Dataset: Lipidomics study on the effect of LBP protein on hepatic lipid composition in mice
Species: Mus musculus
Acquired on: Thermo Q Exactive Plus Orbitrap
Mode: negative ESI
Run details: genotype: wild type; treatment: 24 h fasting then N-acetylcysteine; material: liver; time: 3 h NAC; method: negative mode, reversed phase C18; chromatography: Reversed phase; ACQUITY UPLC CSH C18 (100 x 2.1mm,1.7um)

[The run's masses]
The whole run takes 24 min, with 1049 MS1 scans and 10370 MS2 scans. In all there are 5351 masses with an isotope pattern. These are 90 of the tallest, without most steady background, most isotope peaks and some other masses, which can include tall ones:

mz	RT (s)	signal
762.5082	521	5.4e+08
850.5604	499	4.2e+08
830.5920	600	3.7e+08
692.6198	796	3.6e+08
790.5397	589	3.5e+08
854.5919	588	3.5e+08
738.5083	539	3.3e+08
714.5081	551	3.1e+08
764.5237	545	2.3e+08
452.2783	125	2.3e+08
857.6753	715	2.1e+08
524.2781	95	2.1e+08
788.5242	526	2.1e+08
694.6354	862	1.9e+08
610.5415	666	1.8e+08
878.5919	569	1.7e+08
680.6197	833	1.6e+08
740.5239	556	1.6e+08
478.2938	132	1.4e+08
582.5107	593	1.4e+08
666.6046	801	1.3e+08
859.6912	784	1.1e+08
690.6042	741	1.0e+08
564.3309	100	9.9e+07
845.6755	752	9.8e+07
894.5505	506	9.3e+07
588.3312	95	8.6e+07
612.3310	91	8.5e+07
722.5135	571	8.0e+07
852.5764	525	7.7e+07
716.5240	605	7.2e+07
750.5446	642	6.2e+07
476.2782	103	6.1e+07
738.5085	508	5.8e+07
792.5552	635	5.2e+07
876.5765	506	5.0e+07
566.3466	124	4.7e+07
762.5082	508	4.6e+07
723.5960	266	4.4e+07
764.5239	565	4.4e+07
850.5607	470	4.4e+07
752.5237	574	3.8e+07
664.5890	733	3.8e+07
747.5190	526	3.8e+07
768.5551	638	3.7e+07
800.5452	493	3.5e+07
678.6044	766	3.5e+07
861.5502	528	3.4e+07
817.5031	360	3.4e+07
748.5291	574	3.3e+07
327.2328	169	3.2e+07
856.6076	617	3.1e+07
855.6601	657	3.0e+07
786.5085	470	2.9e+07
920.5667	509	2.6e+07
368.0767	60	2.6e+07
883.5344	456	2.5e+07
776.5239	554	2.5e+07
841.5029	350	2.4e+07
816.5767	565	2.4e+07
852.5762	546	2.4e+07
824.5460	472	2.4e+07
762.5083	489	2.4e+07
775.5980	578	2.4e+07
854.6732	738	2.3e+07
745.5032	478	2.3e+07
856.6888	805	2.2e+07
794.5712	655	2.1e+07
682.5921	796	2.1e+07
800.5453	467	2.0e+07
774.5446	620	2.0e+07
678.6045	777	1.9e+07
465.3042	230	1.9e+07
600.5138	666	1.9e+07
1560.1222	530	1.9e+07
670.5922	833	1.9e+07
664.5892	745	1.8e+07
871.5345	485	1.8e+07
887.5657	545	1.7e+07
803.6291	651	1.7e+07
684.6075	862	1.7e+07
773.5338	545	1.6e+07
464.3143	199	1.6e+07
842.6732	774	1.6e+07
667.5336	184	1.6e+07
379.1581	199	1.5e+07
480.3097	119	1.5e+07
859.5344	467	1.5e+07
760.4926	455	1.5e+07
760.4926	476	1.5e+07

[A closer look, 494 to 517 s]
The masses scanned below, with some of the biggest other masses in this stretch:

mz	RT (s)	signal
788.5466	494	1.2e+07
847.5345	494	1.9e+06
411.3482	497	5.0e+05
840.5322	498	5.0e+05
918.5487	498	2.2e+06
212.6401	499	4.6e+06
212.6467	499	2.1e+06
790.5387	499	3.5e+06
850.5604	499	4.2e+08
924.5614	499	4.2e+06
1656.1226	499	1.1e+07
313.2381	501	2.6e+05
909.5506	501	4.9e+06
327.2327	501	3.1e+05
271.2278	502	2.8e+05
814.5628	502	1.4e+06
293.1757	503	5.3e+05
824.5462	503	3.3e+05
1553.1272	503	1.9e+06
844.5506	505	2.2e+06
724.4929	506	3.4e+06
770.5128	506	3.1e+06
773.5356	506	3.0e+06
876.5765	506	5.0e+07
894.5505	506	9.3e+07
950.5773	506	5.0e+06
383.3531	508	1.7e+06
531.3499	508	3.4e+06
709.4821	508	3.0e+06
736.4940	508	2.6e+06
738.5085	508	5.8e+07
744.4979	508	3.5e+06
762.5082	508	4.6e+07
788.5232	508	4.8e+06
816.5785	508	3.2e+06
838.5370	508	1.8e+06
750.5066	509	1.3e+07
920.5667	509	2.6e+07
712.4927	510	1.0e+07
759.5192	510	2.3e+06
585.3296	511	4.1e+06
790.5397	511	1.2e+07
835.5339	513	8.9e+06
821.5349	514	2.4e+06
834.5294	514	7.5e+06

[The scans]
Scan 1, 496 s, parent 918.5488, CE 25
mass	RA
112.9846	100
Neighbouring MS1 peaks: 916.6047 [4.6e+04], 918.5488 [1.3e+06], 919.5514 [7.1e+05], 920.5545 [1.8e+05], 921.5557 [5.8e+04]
The ion is C48H82NNaO12P-. Another ion of the same compound would help confirm this.
Annotated peaks: 112.9846 C2H2NaO4-

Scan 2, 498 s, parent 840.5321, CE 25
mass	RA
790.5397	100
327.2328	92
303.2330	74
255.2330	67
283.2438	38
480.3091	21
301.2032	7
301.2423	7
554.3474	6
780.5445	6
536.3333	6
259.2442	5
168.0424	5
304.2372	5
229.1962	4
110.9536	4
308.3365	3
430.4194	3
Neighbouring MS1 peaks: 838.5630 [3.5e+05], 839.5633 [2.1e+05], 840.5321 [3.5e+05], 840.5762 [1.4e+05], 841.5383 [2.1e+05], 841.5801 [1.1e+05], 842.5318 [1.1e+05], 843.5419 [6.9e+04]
Tentative composition C46H80ClNO8P-.
Annotated peaks: 327.2328 C22H31O2-; 303.2330 C20H31O2-; 283.2438 C21H31-; 255.2330 C16H31O2-; 229.1962 C17H25-

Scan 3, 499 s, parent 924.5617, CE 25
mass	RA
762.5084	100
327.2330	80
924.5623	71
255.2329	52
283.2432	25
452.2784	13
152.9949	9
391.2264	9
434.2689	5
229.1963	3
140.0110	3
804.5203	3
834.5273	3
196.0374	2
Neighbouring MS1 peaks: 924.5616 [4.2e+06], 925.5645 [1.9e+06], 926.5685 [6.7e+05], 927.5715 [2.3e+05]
Tentatively CCC=CCC=CCC=CCC=CCC=CCC=CCCC(=O)OC(COC(=O)CCCCCCCCCCCCCCC)COP(=O)(O)OCCNCC1(O)OCC(O)C(O)C1O or a related isomer (C49H84NO13P, [M-H]-).
Annotated peaks: 924.5623 C49H83NO13P- precursor; 762.5084 C43H73NO8P-; 452.2784 C21H43NO7P-; 434.2689 C28H36NO3-; 391.2264 C26H31O3-; 327.2330 C22H31O2-; 283.2432 C21H31-; 255.2329 C16H31O2-; 152.9949 C3H6O5P-

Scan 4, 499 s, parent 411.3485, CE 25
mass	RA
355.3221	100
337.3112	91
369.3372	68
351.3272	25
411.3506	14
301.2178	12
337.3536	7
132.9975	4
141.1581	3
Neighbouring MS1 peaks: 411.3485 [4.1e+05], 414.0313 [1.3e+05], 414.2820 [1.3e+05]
The ion is C25H47O4-.
Annotated peaks: 411.3506 C25H47O4- precursor; 369.3372 C23H45O3- loss of C2H2O; 355.3221 C22H43O3- loss of C3H4O; 351.3272 C23H43O2- loss of C2H4O2; 337.3112 C22H41O2- loss of C3H6O2

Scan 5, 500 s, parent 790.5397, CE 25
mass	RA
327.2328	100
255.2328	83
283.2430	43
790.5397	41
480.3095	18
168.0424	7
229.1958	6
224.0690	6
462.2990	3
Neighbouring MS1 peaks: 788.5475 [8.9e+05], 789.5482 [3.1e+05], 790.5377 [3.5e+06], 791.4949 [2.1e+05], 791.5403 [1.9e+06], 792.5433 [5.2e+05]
The ion is C45H77NO8P-. Likely class: Glycerophospholipids.
Annotated peaks: 790.5397 C45H77NO8P- precursor; 480.3095 C23H47NO7P-; 327.2328 C22H31O2-; 283.2430 C21H31-; 255.2328 C16H31O2-; 229.1958 C17H25-; 224.0690 C7H15NO5P-; 168.0424 C4H11NO4P-

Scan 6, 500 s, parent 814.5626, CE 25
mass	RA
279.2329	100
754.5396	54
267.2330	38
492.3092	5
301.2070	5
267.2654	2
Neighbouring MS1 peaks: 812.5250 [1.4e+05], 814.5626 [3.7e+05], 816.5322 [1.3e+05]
phosphatidylcholine; PC 17:1_18:2; C43H80NO8P; [M+HCOO]-. Chain lengths come from the fragments; sn-positions and double-bond positions are open.
Annotated peaks: 754.5396 C42H77NO8P- loss of C2H4O2; 492.3092 C24H47NO7P-; 279.2329 C18H31O2-; 267.2330 C17H31O2-

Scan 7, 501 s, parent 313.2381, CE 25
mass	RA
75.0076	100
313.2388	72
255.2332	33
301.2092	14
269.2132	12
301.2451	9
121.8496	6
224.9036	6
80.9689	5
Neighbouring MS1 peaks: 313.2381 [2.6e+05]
Likely formula C18H34O4 ([M-H]-, ion C18H33O4-).

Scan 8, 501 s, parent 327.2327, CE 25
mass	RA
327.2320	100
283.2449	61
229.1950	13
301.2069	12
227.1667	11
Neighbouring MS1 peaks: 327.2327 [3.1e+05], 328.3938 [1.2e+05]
Tentative composition C22H31O2-. Possibly formed in the source.

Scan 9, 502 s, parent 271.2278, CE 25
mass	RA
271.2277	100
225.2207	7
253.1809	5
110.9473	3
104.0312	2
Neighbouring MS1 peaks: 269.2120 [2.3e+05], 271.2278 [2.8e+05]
Tentative composition C16H31O3-.

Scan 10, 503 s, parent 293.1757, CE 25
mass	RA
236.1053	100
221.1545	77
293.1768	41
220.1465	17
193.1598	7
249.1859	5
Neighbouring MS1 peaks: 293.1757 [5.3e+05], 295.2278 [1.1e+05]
Likely formula C17H26O4 ([M-H]-, ion C17H25O4-).
Chance of each structure for C17H26O4 [M-H]-: CC(C)(C)C1=CC(O)(CCC(=O)O)C=C(C(C)(C)C)C1=O 0.37; CCOC(=O)C1=CC(O)(C(C)(C)C)C(=O)C(C(C)(C)C)=C1 0.04; (3,5-ditert-butyl-4-hydroxyphenyl) 3-hydroxypropanoate, CC(C)(C)c1cc(OC(=O)CCO)cc(C(C)(C)C)c1O 0.04; something else 0.55
Annotated peaks: 293.1768 C17H25O4- precursor; 249.1859 C16H25O2- loss of CO2; 236.1053 C13H16O4-•; 221.1545 C14H21O2- loss of C3H4O2; 220.1465 C14H20O2-•; 193.1598 C13H21O-

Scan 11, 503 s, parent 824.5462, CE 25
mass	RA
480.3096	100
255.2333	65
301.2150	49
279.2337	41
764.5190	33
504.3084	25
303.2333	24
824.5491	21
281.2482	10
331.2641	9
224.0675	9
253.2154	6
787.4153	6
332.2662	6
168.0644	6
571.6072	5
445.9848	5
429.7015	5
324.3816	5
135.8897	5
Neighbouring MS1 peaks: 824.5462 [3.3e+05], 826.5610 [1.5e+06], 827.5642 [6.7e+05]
Likely formula C44H78NO8P ([M+HCOO]-, ion C45H79NO10P-). Likely class: Glycerophospholipids.
Annotated peaks: 824.5491 C45H79NO10P- precursor; 504.3084 C25H47NO7P-; 480.3096 C23H47NO7P-; 331.2641 C22H35O2-; 303.2333 C20H31O2-; 281.2482 C18H33O2-; 279.2337 C18H31O2-; 255.2333 C16H31O2-

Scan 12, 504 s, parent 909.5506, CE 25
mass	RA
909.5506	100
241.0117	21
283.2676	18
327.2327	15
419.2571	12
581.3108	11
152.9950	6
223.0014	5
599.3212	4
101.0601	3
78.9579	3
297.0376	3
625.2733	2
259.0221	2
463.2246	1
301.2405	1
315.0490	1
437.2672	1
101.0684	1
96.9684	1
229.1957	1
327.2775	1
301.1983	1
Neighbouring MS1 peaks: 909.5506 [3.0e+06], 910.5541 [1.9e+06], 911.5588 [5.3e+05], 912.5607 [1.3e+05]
Lipid PI 40:6 (C49H83O13P, [M-H]-), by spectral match. Sum composition; the individual chains are not resolved. Class: phosphatidylinositol.
Annotated peaks: 909.5506 C49H82O13P- precursor; 581.3108 C27H50O11P-; 463.2246 C25H36O6P-; 437.2672 C21H42O7P-; 419.2571 C21H40O6P-; 327.2327 C22H31O2-; 315.0490 C9H16O10P-; 297.0376 C9H14O9P-; 259.0221 C6H12O9P-; 241.0117 C6H10O8P-; 229.1957 C17H25-; 223.0014 C6H8O7P-; 152.9950 C3H6O5P-

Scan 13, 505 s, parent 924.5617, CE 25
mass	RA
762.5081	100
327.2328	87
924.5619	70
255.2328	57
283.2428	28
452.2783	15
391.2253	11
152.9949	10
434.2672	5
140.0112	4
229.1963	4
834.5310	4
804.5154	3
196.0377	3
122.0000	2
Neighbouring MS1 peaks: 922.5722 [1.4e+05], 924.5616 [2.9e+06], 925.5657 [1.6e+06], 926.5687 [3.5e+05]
Tentatively CCC=CCC=CCC=CCC=CCC=CCC=CCCC(=O)OC(COC(=O)CCCCCCCCCCCCCCC)COP(=O)(O)OCCNCC1(O)OCC(O)C(O)C1O or a related isomer (C49H84NO13P, [M-H]-).
Annotated peaks: 924.5619 C49H83NO13P- precursor; 762.5081 C43H73NO8P-; 452.2783 C21H43NO7P-; 434.2672 C21H41NO6P-; 391.2253 C19H36O6P-; 327.2328 C22H31O2-; 283.2428 C21H31-; 255.2328 C16H31O2-; 152.9949 C3H6O5P-; 140.0112 C2H7NO4P-

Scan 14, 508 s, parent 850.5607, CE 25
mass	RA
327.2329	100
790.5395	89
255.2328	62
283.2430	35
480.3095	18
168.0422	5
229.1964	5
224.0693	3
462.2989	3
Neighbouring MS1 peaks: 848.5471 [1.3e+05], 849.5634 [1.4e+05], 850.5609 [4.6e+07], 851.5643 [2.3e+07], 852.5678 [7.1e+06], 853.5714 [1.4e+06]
Elutes with scan 2, and together they fit one molecule, C46H80NO8P, as [M+Cl]- there and [M+HCOO]- here. [M+HCOO]- of PC 16:0_22:6, C46H80NO8P (rule-based lipid annotation).
Annotated peaks: 790.5395 C45H77NO8P- loss of C2H4O2; 480.3095 C23H47NO7P-; 327.2329 C22H31O2-; 283.2430 C21H31-; 255.2328 C16H31O2-; 229.1964 C17H25-; 168.0422 C4H11NO4P-

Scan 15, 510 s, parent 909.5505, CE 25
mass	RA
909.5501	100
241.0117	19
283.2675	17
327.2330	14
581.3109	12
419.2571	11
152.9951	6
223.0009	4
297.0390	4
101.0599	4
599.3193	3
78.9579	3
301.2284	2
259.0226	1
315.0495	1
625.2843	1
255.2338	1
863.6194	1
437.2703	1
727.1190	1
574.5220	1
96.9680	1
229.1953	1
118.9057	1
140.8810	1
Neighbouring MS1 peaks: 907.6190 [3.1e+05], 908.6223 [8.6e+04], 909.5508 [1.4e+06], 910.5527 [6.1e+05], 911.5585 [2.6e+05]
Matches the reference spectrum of PI 40:6: C49H83O13P, ion [M-H]-. Only the total of carbons and double bonds is known. Compound class: phosphatidylinositol.
Annotated peaks: 909.5501 C49H82O13P- precursor; 581.3109 C27H50O11P-; 437.2703 C28H37O4-; 419.2571 C21H40O6P-; 327.2330 C22H31O2-; 259.0226 C6H12O9P-; 241.0117 C6H10O8P-; 229.1953 C17H25-; 223.0009 C6H8O7P-; 152.9951 C3H6O5P-

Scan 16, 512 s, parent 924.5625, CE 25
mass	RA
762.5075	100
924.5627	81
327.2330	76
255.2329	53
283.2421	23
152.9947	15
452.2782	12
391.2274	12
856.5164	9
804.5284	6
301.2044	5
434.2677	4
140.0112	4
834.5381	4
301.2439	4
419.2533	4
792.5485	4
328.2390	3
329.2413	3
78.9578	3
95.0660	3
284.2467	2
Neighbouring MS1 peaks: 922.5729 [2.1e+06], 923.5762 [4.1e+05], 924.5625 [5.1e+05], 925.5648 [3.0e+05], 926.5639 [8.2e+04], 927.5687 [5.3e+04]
Tentatively CCC=CCC=CCC=CCC=CCC=CCC=CCCC(=O)OC(COC(=O)CCCCCCCCCCCCCCC)COP(=O)(O)OCCNCC1(O)OCC(O)C(O)C1O or a related isomer (C49H84NO13P, [M-H]-).
Annotated peaks: 924.5627 C49H83NO13P- precursor; 762.5075 C43H73NO8P-; 452.2782 C21H43NO7P-; 434.2677 C21H41NO6P-; 391.2274 C26H31O3-; 327.2330 C22H31O2-; 283.2421 C21H31-; 255.2329 C16H31O2-; 152.9947 C3H6O5P-; 140.0112 C2H7NO4P-

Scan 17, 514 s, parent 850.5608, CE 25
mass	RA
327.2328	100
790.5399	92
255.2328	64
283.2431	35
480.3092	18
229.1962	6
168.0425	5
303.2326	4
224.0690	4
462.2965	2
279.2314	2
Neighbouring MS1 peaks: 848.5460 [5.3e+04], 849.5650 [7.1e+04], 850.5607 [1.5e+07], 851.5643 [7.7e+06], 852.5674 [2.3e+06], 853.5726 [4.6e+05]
This mass peaks at the same time as that of scan 2, and together they fit one molecule, C46H80NO8P, as [M+Cl]- there and [M+HCOO]- here. Fragments are those of a phosphatidylcholine. Mass fits PC 16:0_22:6, C46H80NO8P, as [M+HCOO]-. Double-bond positions are not determined.
Annotated peaks: 790.5399 C45H77NO8P- loss of C2H4O2; 480.3092 C23H47NO7P-; 327.2328 C22H31O2-; 303.2326 C20H31O2-; 283.2431 C21H31-; 255.2328 C16H31O2-; 229.1962 C17H25-; 168.0425 C4H11NO4P-

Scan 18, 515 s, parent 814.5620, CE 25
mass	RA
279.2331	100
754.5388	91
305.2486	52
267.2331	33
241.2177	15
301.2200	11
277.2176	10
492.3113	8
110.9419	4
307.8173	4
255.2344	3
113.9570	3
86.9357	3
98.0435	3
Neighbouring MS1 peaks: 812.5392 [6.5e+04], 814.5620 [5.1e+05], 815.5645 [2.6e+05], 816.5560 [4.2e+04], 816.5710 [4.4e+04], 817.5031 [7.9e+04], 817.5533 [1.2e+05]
[M+HCOO]- of PC 35:3, C43H80NO8P (rule-based lipid annotation).
Annotated peaks: 754.5388 C42H77NO8P- loss of C2H4O2; 305.2486 C20H33O2-; 279.2331 C18H31O2-; 277.2176 C18H29O2-; 267.2331 C17H31O2-; 241.2177 C15H29O2-

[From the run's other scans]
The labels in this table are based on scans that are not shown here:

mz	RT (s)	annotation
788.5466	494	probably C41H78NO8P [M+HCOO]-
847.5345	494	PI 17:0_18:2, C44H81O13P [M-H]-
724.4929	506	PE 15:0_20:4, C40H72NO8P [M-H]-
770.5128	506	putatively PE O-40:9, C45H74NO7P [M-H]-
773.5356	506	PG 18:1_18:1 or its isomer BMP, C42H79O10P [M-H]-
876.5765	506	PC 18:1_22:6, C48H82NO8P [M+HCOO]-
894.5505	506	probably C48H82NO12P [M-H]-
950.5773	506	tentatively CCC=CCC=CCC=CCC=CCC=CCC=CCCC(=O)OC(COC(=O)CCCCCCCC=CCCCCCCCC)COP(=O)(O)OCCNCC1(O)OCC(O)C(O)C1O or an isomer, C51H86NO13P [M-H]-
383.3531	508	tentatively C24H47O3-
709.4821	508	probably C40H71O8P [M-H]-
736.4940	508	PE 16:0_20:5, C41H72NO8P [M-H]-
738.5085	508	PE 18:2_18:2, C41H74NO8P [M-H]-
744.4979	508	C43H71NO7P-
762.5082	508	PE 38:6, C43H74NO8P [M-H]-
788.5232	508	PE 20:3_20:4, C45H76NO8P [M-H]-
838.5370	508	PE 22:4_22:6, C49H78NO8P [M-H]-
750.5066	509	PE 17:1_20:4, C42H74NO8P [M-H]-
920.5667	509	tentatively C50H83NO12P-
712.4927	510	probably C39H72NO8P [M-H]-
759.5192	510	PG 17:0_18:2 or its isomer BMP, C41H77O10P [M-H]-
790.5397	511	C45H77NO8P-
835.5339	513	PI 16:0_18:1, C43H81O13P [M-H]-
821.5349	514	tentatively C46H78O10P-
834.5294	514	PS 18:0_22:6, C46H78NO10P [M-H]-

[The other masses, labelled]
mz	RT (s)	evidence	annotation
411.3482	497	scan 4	C25H47O4-
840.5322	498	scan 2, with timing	probably [M+Cl]- of the molecule that gives 850.5604 (PC 16:0_22:6)
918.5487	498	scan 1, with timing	probably [M+HCOO+HCOONa]- of the molecule that gives 850.5604 (PC 16:0_22:6)
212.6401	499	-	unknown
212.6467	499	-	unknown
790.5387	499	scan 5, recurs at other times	C45H77NO8P- (perhaps background, or a peak's tail)
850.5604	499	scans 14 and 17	PC 16:0_22:6, C46H80NO8P [M+HCOO]-
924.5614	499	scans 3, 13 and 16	tentatively CCC=CCC=CCC=CCC=CCC=CCC=CCCC(=O)OC(COC(=O)CCCCCCCCCCCCCCC)COP(=O)(O)OCCNCC1(O)OCC(O)C(O)C1O or an isomer, C49H84NO13P [M-H]-
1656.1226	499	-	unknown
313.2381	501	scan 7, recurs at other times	probably C18H34O4 [M-H]- (perhaps background, or a peak's tail)
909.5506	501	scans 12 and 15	putatively PI 40:6, C49H83O13P [M-H]-
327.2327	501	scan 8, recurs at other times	tentatively C22H31O2- (perhaps background, or a peak's tail)
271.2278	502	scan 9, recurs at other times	tentatively C16H31O3- (perhaps background, or a peak's tail)
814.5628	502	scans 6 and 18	PC 17:1_18:2, C43H80NO8P [M+HCOO]-
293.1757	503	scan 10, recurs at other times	probably C17H26O4 [M-H]- (perhaps background, or a peak's tail)
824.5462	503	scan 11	probably C44H78NO8P [M+HCOO]-
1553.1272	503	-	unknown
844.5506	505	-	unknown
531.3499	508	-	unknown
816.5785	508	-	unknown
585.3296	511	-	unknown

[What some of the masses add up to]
- At 499 s, 3 masses probably come from one molecule, PC 16:0_22:6 (C46H80NO8P): 850.5604 [M+HCOO]-, 840.5322 [M+Cl]- and 918.5487 [M+HCOO+HCOONa]-.